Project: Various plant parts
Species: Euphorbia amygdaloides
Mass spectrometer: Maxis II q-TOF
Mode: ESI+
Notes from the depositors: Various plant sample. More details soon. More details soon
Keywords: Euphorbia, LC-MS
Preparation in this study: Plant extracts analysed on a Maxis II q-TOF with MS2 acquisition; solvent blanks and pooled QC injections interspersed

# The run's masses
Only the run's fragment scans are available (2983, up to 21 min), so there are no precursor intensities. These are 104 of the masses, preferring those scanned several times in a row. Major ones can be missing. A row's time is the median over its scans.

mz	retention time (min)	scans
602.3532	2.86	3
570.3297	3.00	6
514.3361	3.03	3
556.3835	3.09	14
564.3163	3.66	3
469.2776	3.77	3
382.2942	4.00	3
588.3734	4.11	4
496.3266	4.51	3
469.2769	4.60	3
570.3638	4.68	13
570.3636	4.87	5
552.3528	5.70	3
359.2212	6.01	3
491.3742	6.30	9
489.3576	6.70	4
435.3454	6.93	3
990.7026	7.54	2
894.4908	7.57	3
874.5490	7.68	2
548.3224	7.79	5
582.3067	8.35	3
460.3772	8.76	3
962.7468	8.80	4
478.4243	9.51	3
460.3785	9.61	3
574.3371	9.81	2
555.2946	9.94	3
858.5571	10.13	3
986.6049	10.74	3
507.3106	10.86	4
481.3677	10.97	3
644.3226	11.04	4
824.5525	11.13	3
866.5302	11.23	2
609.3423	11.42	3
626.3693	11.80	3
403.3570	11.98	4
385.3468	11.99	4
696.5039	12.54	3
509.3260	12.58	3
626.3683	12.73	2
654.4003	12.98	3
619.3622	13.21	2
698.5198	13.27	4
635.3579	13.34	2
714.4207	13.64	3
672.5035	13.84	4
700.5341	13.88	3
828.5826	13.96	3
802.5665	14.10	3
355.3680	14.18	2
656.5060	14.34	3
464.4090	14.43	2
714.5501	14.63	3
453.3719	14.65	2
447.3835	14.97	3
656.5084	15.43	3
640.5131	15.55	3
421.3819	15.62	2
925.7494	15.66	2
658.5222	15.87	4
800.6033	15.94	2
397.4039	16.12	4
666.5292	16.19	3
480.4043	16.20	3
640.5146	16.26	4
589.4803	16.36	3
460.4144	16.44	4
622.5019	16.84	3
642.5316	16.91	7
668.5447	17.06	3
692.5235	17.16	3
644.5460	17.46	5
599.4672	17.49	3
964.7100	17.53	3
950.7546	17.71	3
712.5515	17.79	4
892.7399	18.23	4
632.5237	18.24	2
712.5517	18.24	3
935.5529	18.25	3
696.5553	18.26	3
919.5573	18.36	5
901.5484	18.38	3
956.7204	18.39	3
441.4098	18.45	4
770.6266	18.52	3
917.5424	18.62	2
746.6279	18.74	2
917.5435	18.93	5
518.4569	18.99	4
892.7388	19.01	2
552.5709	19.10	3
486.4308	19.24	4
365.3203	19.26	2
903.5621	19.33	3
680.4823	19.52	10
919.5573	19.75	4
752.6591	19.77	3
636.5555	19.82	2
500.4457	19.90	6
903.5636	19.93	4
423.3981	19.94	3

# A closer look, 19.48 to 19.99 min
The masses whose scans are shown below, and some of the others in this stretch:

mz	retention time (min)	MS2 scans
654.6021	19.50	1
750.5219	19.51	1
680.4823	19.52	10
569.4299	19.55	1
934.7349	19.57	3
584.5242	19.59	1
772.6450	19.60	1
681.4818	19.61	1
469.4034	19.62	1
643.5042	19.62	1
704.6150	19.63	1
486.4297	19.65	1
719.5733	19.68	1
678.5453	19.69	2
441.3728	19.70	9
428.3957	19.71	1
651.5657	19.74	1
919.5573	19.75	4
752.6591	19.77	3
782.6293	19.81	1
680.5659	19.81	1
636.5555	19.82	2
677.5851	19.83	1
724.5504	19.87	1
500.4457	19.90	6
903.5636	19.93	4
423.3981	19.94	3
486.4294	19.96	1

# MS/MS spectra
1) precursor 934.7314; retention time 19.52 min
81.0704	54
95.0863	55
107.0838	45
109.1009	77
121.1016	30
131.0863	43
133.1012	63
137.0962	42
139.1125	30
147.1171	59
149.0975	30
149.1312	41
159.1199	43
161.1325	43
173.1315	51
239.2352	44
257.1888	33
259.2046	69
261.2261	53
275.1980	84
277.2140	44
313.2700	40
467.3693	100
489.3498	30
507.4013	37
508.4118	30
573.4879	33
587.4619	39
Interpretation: Tentative composition C55H100NO10+. Confidence 0.57.
Peak formulas, by exact mass:
- m/z 587.4619 C37H63O5+
- m/z 508.4118 C34H54NO2+
- m/z 507.4013 C31H55O5+
- m/z 489.3498 C37H45+
- m/z 467.3693 C28H51O5+
- m/z 277.2140 C18H29O2+
- m/z 275.1980 C18H27O2+
- m/z 259.2046 C18H27O+
- m/z 257.1888 C18H25O+
- m/z 239.2352 C16H31O+
- m/z 173.1315 C13H17+
- m/z 149.1312 C11H17+
- m/z 137.0962 C9H13O+
- m/z 109.1009 C8H13+
- m/z 81.0704 C6H9+

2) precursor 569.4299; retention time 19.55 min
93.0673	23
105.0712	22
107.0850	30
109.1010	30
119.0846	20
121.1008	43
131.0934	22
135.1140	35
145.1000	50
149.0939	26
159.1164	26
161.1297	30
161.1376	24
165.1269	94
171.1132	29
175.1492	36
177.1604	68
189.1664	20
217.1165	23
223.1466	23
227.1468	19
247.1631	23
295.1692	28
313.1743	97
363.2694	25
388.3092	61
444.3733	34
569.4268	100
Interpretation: Small ions: 165.1269 C11H17O+, 159.1164 C12H15+, 145.1000 C11H13+, 119.0846 C9H11+, 109.1010 C8H13+, 107.0850 C8H11+. No formula scored well. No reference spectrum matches.

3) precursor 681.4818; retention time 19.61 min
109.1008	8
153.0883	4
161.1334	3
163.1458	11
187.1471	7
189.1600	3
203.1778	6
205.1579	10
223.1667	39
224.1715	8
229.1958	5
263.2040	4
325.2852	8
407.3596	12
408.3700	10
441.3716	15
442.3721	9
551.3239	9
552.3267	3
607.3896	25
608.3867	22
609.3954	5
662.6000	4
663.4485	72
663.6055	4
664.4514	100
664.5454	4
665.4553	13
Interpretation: Tentative composition C42H67NO4P+. The selected precursor is its M+1 isotope peak.

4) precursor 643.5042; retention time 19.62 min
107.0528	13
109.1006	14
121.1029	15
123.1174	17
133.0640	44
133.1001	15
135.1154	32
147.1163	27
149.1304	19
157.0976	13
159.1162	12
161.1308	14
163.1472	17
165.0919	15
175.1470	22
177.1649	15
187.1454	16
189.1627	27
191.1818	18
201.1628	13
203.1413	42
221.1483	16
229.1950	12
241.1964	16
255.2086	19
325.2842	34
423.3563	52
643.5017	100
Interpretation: Tentative composition C39H67N2O5+. Confidence 0.57.
Candidates for C39H63NO5 [M+NH4]+, with the chance of each:
- C=C(C)C1CCC2(C(=O)NC(CC(C)C)C(=O)OC)CCC3(C)C(CCC4C5(C)CCC(OC(C)=O)C(C)(C)C5CCC43C)C12, p=20%
- C=C(C)C1CCC2(C(=O)NCCCCCC(=O)OC)CCC3(C)C(CCC4C5(C)CCC(OC(C)=O)C(C)(C)C5CCC43C)C12, p=4%
- C=C(C)C1CCC2(C(=O)NCCCCCCC(=O)O)CCC3(C)C(CCC4C5(C)CCC(OC(C)=O)C(C)(C)C5CCC43C)C12, p=4%
- none of these, p=72%
Peak formulas, by exact mass:
- m/z 643.5017 C39H67N2O5+ (precursor)
- m/z 423.3563 C25H47N2O3+
- m/z 325.2842 C19H37N2O2+
- m/z 255.2086 C19H27+
- m/z 221.1483 C9H21N2O4+
- m/z 203.1413 C14H19O+
- m/z 201.1628 C15H21+
- m/z 189.1627 C14H21+
- m/z 175.1470 C13H19+
- m/z 163.1472 C12H19+
- m/z 159.1162 C12H15+
- m/z 147.1163 C11H15+
- m/z 135.1154 C10H15+
- m/z 133.0640 C9H9O+
- m/z 109.1006 C8H13+

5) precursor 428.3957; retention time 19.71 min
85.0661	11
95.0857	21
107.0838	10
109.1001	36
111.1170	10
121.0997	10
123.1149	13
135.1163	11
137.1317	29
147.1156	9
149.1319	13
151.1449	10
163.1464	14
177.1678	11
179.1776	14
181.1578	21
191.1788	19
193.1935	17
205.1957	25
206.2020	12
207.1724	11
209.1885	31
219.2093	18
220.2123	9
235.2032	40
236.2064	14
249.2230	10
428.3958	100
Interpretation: Small ions: 149.1319 C11H17+, 147.1156 C11H15+, 137.1317 C10H17+, 135.1163 C10H15+, 111.1170 C8H15+, 109.1001 C8H13+, 95.0857 C7H11+. No formula scored well. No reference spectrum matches.

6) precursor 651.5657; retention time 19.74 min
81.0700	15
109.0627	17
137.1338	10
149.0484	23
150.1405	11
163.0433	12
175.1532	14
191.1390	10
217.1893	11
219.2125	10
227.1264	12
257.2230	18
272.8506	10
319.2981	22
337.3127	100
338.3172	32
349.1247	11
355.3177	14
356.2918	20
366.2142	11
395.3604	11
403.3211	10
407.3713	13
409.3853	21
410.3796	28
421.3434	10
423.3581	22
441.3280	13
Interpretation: Ion formula C39H75N2O5+; adduct and structure open. This ion alone may not settle the call.

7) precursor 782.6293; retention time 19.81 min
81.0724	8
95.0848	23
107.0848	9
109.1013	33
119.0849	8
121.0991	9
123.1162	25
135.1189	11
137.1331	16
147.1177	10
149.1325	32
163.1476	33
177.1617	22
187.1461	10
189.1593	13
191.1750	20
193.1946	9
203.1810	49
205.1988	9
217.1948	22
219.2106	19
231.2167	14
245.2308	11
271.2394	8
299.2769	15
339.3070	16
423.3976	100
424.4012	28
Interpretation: Small ions: 163.1476 C12H19+, 123.1162 C9H15+, 119.0849 C9H11+, 109.1013 C8H13+, 107.0848 C8H11+, 95.0848 C7H11+. No formula scored well. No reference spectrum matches.

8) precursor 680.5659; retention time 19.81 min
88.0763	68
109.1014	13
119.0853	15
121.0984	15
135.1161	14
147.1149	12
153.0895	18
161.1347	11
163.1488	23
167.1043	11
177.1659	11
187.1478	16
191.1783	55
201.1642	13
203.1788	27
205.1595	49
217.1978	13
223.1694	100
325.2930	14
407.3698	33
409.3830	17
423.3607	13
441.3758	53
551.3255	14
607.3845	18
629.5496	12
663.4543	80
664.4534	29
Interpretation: Small ions: 135.1161 C10H15+, 119.0853 C9H11+. No formula scored well. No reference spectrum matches.

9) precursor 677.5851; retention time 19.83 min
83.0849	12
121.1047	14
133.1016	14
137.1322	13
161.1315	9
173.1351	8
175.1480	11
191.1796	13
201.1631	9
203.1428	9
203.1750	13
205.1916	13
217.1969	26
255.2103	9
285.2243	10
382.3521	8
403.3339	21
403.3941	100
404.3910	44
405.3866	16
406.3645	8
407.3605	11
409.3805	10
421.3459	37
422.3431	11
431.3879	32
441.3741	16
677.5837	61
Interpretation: Tentative composition C46H77O3+.

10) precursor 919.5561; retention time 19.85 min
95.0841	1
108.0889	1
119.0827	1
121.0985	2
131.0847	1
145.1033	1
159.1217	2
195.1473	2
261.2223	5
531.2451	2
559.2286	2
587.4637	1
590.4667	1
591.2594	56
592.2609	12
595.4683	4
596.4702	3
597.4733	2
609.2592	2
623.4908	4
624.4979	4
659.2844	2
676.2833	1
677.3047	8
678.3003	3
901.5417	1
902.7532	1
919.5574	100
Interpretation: Tentative composition C55H75N4O8+. Confidence 0.51.
Peak formulas, by exact mass:
- m/z 919.5574 C55H75N4O8+ (precursor)
- m/z 678.3003 C41H44NO8+
- m/z 677.3047 C42H45O8+
- m/z 591.2594 C35H35N4O5+

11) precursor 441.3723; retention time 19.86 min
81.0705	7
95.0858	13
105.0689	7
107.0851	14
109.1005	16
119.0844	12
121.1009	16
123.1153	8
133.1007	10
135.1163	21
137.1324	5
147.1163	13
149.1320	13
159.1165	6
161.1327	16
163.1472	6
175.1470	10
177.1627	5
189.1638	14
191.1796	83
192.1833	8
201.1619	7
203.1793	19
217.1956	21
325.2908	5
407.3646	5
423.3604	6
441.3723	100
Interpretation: Ion formula C30H49O2+; adduct and structure open.

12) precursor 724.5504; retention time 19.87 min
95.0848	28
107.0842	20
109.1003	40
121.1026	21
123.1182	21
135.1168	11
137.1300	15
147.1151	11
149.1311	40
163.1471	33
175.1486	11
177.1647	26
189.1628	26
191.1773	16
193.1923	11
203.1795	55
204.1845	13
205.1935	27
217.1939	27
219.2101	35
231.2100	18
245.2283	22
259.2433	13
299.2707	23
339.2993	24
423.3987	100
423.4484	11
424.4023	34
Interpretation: Small ions: 163.1471 C12H19+, 149.1311 C11H17+, 135.1168 C10H15+, 109.1003 C8H13+, 107.0842 C8H11+, 95.0848 C7H11+. No formula scored well. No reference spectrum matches.

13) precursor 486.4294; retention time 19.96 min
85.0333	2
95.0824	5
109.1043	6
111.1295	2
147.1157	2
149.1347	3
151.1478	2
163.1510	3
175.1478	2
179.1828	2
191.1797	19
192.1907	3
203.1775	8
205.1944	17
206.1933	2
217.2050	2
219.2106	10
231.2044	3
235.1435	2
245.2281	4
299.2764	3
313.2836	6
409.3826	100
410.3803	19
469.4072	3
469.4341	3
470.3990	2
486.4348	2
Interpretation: Formula candidates: C32H56NO2+ 0.68. If right, neutral C32H55NO2, [M+H]+. If C32H56NO2+: peaks explained: 409.3826 C30H49+, 219.2106 C16H27+, 205.1944 C15H25+, 203.1775 C15H23+. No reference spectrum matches.

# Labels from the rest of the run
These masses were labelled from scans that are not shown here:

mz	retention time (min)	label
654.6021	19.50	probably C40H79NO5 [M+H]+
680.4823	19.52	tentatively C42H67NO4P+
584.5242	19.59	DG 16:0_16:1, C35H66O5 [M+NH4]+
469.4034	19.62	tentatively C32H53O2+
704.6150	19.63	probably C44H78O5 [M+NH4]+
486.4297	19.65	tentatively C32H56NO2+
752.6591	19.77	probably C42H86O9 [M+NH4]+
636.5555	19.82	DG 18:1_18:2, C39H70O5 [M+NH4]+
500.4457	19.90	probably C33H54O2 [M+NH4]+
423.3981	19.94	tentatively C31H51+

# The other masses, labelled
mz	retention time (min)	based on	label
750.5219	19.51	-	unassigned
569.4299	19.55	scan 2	unassigned
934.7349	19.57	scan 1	tentatively C55H100NO10+
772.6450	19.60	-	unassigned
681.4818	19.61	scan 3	perhaps an isotope peak of C42H67NO4P+
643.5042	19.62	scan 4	tentatively C39H67N2O5+
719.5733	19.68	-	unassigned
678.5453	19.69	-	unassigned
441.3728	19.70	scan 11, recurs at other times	probably C30H49O2+ (perhaps background, or a peak's tail)
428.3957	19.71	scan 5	unassigned
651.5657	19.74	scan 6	probably C39H75N2O5+
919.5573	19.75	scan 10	tentatively C55H75N4O8+
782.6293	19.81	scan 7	unassigned
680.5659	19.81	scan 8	unassigned
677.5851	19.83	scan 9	tentatively C46H77O3+
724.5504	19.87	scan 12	unassigned
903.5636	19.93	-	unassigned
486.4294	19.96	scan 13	unassigned